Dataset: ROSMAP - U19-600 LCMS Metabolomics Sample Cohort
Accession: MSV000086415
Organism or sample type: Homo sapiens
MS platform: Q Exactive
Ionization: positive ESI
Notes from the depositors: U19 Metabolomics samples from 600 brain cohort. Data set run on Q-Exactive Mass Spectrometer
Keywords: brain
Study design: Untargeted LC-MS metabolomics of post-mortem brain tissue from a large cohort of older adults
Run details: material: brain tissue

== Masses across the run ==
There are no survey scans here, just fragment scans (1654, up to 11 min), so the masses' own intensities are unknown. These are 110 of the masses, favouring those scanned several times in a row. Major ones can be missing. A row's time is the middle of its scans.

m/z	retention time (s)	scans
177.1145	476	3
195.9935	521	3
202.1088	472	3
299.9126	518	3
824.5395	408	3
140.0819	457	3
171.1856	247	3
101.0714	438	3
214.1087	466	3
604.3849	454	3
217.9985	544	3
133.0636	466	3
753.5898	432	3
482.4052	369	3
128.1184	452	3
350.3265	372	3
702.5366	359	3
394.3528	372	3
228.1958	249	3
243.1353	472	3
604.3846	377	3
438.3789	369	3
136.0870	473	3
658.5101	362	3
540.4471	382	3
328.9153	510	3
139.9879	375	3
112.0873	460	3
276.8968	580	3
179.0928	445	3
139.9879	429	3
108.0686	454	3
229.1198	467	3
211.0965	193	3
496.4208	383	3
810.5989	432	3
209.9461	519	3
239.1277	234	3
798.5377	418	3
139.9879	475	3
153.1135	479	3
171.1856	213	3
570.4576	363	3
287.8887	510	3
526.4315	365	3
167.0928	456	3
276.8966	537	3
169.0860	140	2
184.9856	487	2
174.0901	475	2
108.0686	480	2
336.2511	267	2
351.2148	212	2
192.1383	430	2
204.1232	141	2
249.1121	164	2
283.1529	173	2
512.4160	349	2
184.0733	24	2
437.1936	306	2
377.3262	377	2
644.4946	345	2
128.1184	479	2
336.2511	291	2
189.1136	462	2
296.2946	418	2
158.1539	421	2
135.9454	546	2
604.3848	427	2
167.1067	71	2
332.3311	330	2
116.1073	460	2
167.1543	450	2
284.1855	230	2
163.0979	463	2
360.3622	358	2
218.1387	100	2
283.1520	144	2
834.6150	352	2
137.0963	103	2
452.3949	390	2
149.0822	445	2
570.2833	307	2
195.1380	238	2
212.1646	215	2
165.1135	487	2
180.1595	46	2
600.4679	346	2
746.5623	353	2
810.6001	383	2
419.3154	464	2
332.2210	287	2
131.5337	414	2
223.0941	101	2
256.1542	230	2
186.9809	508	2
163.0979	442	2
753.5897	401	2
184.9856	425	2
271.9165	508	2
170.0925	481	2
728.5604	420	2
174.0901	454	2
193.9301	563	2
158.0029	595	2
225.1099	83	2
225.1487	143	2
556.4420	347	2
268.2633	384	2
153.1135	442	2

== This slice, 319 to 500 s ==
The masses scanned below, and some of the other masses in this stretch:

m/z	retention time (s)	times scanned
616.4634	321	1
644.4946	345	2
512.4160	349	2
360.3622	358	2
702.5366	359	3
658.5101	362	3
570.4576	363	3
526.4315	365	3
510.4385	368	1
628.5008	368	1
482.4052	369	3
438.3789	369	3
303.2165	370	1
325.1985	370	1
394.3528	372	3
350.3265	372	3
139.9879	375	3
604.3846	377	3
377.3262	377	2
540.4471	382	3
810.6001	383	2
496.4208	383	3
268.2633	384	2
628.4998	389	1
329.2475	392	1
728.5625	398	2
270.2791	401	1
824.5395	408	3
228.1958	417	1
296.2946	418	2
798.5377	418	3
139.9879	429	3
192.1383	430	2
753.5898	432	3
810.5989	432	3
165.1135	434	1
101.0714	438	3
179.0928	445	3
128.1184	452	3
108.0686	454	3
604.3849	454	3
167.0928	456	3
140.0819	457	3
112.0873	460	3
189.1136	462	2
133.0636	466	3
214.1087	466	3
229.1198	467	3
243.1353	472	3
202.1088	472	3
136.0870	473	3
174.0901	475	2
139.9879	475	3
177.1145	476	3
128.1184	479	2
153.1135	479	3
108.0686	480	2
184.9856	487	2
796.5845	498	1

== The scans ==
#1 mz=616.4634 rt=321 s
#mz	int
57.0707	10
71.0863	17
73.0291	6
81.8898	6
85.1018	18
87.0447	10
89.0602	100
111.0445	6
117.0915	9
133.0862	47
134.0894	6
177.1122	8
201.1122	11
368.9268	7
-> Ion C30H66NO11+, likely [M+NH4]+ of C30H62O11; structure open. (p = 0.95). Class: Organooxygen compounds.
Ranked candidates for C30H62O11 [M+NH4]+: CCCCCCCCCCOCCOCCOCCOCCOCCOCCOCCOCCOCCOCCO, p=0.46; none of these, p=0.54
Peaks: 57.0707: C4H9+; 71.0863: C5H11+; 73.0291: C3H5O2+; 85.1018: C6H13+; 87.0447: C4H7O2+; 89.0602: C4H9O2+; 111.0445: C6H7O2+; 117.0915: C6H13O2+; 133.0862: C6H13O3+; 177.1122: C8H17O4+; 201.1122: C10H17O4+

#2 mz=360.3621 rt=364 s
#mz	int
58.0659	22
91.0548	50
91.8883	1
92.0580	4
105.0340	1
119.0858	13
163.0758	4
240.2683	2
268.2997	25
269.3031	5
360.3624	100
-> Ion C25H46N+, likely [M]+ of C25H46N; structure open. (p = 0.94). Class: Benzene and substituted derivatives.
Ranked candidates for C25H46N [M]+: (4-ethylphenyl)methyl-dimethyl-tetradecylazanium, CCCCCCCCCCCCCC[N+](C)(C)Cc1ccc(CC)cc1, p=0.49; Cetalkonium, CCCCCCCCCCCCCCCC[N+](C)(C)Cc1ccccc1, p=0.13; none of these, p=0.38
Peaks: 58.0659: C3H8N+; 91.0548: C7H7+; 119.0858: C9H11+; 240.2683: C16H34N+; 268.2997: C18H38N+ (loss of C7H8); 360.3624: precursor

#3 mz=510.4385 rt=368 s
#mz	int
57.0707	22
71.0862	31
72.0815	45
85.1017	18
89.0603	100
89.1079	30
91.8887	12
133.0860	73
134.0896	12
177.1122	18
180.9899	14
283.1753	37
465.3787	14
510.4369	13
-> The ion is C27H60NO7+. (p = 0.99). Class: Organooxygen compounds.
Peaks: 57.0707: C4H9+; 71.0862: C5H11+; 85.1017: C6H13+; 283.1753: C12H27O7+; 465.3787: C25H53O7+ (loss of C2H7N); 510.4369: precursor

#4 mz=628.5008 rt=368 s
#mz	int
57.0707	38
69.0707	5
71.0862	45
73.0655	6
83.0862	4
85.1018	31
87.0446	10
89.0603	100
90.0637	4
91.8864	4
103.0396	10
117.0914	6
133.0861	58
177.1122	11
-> Ion C32H70NO10+, likely [M+NH4]+ of C32H66O10; structure open. (p = 0.96). Class: Organooxygen compounds.
Ranked candidates for C32H66O10 [M+NH4]+: CCCCCCCCCCCCCCOCCOCCOCCOCCOCCOCCOCCOCCOCCO, p=0.50; none of these, p=0.50
Peaks: 57.0707: C4H9+; 69.0707: C5H9+; 71.0862: C5H11+; 73.0655: C4H9O+; 85.1018: C6H13+; 87.0446: C4H7O2+; 89.0603: C4H9O2+; 103.0396: C4H7O3+; 117.0914: C6H13O2+; 133.0861: C6H13O3+; 177.1122: C8H17O4+

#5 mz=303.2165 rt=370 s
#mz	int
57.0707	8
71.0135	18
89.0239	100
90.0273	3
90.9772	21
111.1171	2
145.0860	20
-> Tentatively dibutyl 2-butoxybutanedioate, CCCCOC(=O)CC(OCCCC)C(=O)OCCCC (C16H30O5, [M+H]+). (p = 0.59).
Ranked candidates for C16H30O5 [M+H]+: dibutyl 2-butoxybutanedioate, CCCCOC(=O)CC(OCCCC)C(=O)OCCCC, p=0.59; bis(2-methylpropyl) 2-(2-methylpropoxy)butanedioate, CC(C)COC(=O)CC(OCC(C)C)C(=O)OCC(C)C, p=0.09; none of these, p=0.32
Peaks: 57.0707: C4H9+; 71.0135: C3H3O2+; 89.0239: C3H5O3+; 145.0860: C7H13O3+

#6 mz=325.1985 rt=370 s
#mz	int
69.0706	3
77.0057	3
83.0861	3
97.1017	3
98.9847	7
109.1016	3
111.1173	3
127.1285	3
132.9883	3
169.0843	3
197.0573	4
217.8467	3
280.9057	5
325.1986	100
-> Elutes with scan 5, and the two masses fit one molecule, C16H30O5, as [M+H]+ there and [M+Na]+ here. So this ion is probably C16H30NaO5+.
Peaks: 69.0706: C5H9+; 83.0861: C6H11+; 97.1017: C7H13+; 109.1016: C8H13+; 111.1173: C8H15+; 169.0843: C7H14NaO3+; 325.1986: precursor

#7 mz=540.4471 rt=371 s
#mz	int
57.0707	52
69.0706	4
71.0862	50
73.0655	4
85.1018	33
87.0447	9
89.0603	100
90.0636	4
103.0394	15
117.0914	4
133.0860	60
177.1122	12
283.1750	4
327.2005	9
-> Ion C28H62NO8+, likely [M+NH4]+ of C28H58O8; structure open. (p = 0.99). Class: Organooxygen compounds.
Ranked candidates for C28H58O8 [M+NH4]+: CCCCCCCCCCCCCCOCCOCCOCCOCCOCCOCCOCCO, p=0.48; none of these, p=0.52
Peaks: 57.0707: C4H9+; 71.0862: C5H11+; 85.1018: C6H13+; 87.0447: C4H7O2+; 103.0394: C4H7O3+

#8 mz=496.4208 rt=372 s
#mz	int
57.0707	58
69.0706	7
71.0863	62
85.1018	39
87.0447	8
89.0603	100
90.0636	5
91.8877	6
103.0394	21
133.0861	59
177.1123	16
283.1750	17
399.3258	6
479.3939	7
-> Ion C26H58NO7+, likely [M+NH4]+ of C26H54O7; structure open. (p = 0.98). Class: Organooxygen compounds.
Ranked candidates for C26H54O7 [M+NH4]+: 3,6,9,12,15,18-Hexaoxadotriacontan-1-ol, CCCCCCCCCCCCCCOCCOCCOCCOCCOCCOCCO, p=0.48; none of these, p=0.52
Peaks: 57.0707: C4H9+; 69.0706: C5H9+; 71.0863: C5H11+; 85.1018: C6H13+; 87.0447: C4H7O2+; 103.0394: C4H7O3+; 283.1750: C12H27O7+

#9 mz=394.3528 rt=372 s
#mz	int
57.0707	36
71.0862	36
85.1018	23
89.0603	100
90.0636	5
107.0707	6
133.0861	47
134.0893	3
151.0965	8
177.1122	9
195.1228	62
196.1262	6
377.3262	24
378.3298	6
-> Ion C21H48NO5+, likely [M+NH4]+ of C21H44O5; structure open. (p = 0.99). Class: Organooxygen compounds.
Peaks: 57.0707: C4H9+; 71.0862: C5H11+; 85.1018: C6H13+; 107.0707: C4H11O3+; 151.0965: C6H15O4+; 195.1228: C8H19O5+; 377.3262: C21H45O5+ (loss of NH3)

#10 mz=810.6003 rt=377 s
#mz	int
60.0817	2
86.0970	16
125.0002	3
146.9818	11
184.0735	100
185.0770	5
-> Ion C46H85NO8P+, likely [M+H]+ of C46H84NO8P; structure open. (p = 0.93).
Peaks: 86.0970: C5H12N+; 184.0735: C5H15NO4P+

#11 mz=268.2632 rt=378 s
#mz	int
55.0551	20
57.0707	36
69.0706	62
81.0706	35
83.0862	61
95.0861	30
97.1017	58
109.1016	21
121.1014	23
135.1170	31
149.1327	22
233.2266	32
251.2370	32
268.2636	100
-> The ion is C17H34NO+. (p = 1.00). Class: Fatty Acyls.
Peaks: 55.0551: C4H7+; 57.0707: C4H9+; 69.0706: C5H9+; 81.0706: C6H9+; 83.0862: C6H11+; 95.0861: C7H11+; 97.1017: C7H13+; 109.1016: C8H13+; 121.1014: C9H13+; 135.1170: C10H15+; 233.2266: C17H29+ (loss of H2O + NH3); 251.2370: C17H31O+ (loss of NH3); 268.2636: precursor

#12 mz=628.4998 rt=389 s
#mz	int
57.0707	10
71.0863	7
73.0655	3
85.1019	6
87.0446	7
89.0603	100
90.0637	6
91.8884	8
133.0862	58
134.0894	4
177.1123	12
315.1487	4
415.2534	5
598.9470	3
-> Ion C32H70NO10+, likely [M+NH4]+ of C32H66O10; structure open. (p = 0.95). Class: Organooxygen compounds.
Ranked candidates for C32H66O10 [M+NH4]+: CCCCCCCCCCCCCCOCCOCCOCCOCCOCCOCCOCCOCCOCCO, p=0.50; none of these, p=0.50
Peaks: 57.0707: C4H9+; 71.0863: C5H11+; 85.1019: C6H13+; 87.0446: C4H7O2+; 89.0603: C4H9O2+; 133.0862: C6H13O3+; 177.1123: C8H17O4+

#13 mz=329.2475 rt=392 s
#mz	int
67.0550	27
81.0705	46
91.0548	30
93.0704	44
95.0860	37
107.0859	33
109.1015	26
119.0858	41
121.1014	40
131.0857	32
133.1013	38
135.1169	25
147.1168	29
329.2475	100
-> The ion is C22H33O2+. (p = 1.00). Class: Fatty Acyls.
Peaks: 67.0550: C5H7+; 81.0705: C6H9+; 91.0548: C7H7+; 93.0704: C7H9+; 95.0860: C7H11+; 107.0859: C8H11+; 109.1015: C8H13+; 119.0858: C9H11+; 121.1014: C9H13+; 131.0857: C10H11+; 133.1013: C10H13+; 135.1169: C10H15+; 147.1168: C11H15+; 329.2475: precursor

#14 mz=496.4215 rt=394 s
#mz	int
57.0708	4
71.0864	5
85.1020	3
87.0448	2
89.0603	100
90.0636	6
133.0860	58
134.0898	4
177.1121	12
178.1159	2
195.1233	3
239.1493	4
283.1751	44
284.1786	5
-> Ion C26H58NO7+, likely [M+NH4]+ of C26H54O7; structure open. (p = 0.91). Class: Organooxygen compounds.
Peaks: 57.0708: C4H9+; 71.0864: C5H11+; 283.1751: C12H27O7+

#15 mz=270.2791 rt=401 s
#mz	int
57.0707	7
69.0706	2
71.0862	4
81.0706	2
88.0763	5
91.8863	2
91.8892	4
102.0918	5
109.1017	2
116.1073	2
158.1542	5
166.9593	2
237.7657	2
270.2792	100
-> Ion C17H36NO+, likely [M+H]+ of C17H35NO; structure open. (p = 0.97).
Ranked candidates for C17H35NO [M+H]+: Heptadecanamide, CCCCCCCCCCCCCCCCC(N)=O, p=0.29; none of these, p=0.71
Peaks: 57.0707: C4H9+; 69.0706: C5H9+; 71.0862: C5H11+; 81.0706: C6H9+; 88.0763: C4H10NO+; 102.0918: C5H12NO+; 109.1017: C8H13+; 116.1073: C6H14NO+; 158.1542: C9H20NO+; 270.2792: precursor

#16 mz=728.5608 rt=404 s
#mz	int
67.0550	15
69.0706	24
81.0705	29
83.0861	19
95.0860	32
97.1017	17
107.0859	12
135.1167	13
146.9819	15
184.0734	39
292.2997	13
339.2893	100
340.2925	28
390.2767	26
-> The ion is C41H79NO7P+. (p = 0.91).
Peaks: 67.0550: C5H7+; 69.0706: C5H9+; 81.0705: C6H9+; 83.0861: C6H11+; 95.0860: C7H11+; 97.1017: C7H13+; 107.0859: C8H11+; 135.1167: C10H15+; 184.0734: C5H15NO4P+; 339.2893: C21H39O3+; 390.2767: C20H41NO4P+

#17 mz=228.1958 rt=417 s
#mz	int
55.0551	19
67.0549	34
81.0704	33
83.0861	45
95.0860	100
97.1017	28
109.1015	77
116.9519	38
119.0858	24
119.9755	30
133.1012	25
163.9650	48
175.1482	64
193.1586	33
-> The ion is C13H26NO2+. (p = 0.99).
Peaks: 55.0551: C4H7+; 67.0549: C5H7+; 81.0704: C6H9+; 83.0861: C6H11+; 95.0860: C7H11+; 97.1017: C7H13+; 109.1015: C8H13+; 119.0858: C9H11+; 133.1012: C10H13+; 175.1482: C13H19+ (loss of 2 H2O + NH3); 193.1586: C13H21O+ (loss of H2O + NH3)

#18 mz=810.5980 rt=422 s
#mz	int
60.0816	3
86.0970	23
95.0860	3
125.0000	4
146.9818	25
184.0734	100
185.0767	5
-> Ion C46H85NO8P+, likely [M+H]+ of C46H84NO8P; structure open. (p = 0.93). Class: Glycerophospholipids.
Peaks: 86.0970: C5H12N+; 125.0000: C2H6O4P+; 184.0734: C5H15NO4P+

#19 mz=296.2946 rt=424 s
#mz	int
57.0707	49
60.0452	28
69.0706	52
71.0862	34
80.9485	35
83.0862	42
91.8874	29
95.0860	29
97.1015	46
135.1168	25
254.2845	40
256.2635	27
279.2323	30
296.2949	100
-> The ion is C19H38NO+. (p = 0.99).
Peaks: 57.0707: C4H9+; 60.0452: C2H6NO+; 69.0706: C5H9+; 71.0862: C5H11+; 83.0862: C6H11+; 95.0860: C7H11+; 97.1015: C7H13+; 135.1168: C10H15+; 254.2845: C17H36N+ (loss of C2H2O); 256.2635: C16H34NO+ (loss of C3H4); 296.2949: precursor

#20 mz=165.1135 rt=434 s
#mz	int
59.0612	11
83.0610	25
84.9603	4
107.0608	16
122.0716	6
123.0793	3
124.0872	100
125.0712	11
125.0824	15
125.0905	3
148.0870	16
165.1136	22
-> The ion is C8H13N4+. (p = 1.00).
Peaks: 59.0612: C2H7N2+; 83.0610: C4H7N2+ (loss of C4H6N2); 107.0608: C6H7N2+ (loss of C2H6N2); 122.0716: C6H8N3+ (loss of C2H5N); 124.0872: C6H10N3+ (loss of C2H3N); 125.0824: C5H9N4+ (loss of C3H4); 148.0870: C8H10N3+ (loss of NH3); 165.1136: precursor

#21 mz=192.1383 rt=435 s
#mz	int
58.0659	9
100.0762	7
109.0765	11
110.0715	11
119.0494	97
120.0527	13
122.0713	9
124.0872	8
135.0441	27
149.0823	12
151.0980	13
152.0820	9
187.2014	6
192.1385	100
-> The ion is C12H18NO+. (p = 1.00). Class: Benzene and substituted derivatives.
Peaks: 58.0659: C3H8N+; 100.0762: C5H10NO+ (loss of C7H8); 119.0494: C8H7O+ (loss of C4H11N); 192.1385: precursor

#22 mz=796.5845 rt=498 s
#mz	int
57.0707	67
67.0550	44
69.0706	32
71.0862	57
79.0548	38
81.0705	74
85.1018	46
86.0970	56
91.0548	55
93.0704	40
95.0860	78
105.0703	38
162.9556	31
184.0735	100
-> The ion is C45H83NO8P+. (p = 0.99).
Peaks: 57.0707: C4H9+; 67.0550: C5H7+; 69.0706: C5H9+; 71.0862: C5H11+; 79.0548: C6H7+; 81.0705: C6H9+; 85.1018: C6H13+; 86.0970: C5H12N+; 91.0548: C7H7+; 93.0704: C7H9+; 95.0860: C7H11+; 105.0703: C8H9+; 184.0735: C5H15NO4P+

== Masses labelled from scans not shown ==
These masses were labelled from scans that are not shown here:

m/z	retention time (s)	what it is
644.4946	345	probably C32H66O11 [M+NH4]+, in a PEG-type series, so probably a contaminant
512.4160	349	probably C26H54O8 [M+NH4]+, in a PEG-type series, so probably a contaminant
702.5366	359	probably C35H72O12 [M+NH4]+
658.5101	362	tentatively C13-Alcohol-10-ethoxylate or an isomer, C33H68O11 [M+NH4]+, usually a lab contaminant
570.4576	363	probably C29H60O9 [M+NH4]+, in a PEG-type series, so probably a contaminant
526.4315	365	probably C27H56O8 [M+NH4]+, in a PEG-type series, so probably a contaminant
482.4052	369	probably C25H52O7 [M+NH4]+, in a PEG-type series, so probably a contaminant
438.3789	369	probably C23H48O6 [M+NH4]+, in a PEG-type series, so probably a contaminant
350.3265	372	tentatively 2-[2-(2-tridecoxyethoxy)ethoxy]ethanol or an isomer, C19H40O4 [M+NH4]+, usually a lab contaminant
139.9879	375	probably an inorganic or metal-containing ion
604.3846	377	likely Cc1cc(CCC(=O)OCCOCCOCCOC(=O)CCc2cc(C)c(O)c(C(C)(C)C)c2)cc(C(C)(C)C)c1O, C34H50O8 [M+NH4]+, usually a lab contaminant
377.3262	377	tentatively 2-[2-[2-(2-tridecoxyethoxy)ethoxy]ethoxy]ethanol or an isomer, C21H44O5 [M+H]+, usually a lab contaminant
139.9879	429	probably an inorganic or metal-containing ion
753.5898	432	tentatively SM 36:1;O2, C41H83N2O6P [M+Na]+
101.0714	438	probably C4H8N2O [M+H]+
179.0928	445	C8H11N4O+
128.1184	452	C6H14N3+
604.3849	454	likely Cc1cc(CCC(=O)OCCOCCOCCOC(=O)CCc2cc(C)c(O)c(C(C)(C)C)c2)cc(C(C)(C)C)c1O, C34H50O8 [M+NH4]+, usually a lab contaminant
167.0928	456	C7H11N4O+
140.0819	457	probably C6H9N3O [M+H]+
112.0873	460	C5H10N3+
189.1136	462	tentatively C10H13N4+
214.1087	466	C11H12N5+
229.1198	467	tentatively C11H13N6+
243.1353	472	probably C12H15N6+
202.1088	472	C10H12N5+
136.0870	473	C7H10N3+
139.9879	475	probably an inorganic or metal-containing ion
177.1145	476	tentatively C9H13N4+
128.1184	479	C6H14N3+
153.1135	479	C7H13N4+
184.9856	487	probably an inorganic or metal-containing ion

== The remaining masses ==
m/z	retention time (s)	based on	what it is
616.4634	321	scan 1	probably C30H62O11 [M+NH4]+
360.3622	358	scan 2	probably C25H46N [M]+
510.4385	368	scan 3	C27H60NO7+
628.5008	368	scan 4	probably C32H66O10 [M+NH4]+, in a PEG-type series, so probably a contaminant
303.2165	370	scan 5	tentatively dibutyl 2-butoxybutanedioate, C16H30O5 [M+H]+, usually a lab contaminant
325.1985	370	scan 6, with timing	probably [M+Na]+ of the molecule that gives 303.2165 (tentatively dibutyl 2-butoxybutanedioate), usually a lab contaminant
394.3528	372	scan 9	probably C21H44O5 [M+NH4]+, in a PEG-type series, so probably a contaminant
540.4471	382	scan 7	probably C28H58O8 [M+NH4]+, in a PEG-type series, so probably a contaminant
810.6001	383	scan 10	probably C46H84NO8P [M+H]+
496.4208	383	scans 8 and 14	probably C26H54O7 [M+NH4]+, in a PEG-type series, so probably a contaminant
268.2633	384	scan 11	C17H34NO+
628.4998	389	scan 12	probably C32H66O10 [M+NH4]+, in a PEG-type series, so probably a contaminant
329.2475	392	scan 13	C22H33O2+
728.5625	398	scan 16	C41H79NO7P+
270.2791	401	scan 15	probably C17H35NO [M+H]+
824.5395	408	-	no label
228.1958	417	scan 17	C13H26NO2+
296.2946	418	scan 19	C19H38NO+
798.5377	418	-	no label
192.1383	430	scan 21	C12H18NO+
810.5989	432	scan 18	probably C46H84NO8P [M+H]+
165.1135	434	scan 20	C8H13N4+
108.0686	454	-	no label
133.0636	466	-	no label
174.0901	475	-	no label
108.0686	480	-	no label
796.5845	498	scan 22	C45H83NO8P+

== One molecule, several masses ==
- At 370 s, 2 masses probably come from one molecule, tentatively dibutyl 2-butoxybutanedioate (C16H30O5), usually a lab contaminant: 303.2165 [M+H]+ and 325.1985 [M+Na]+.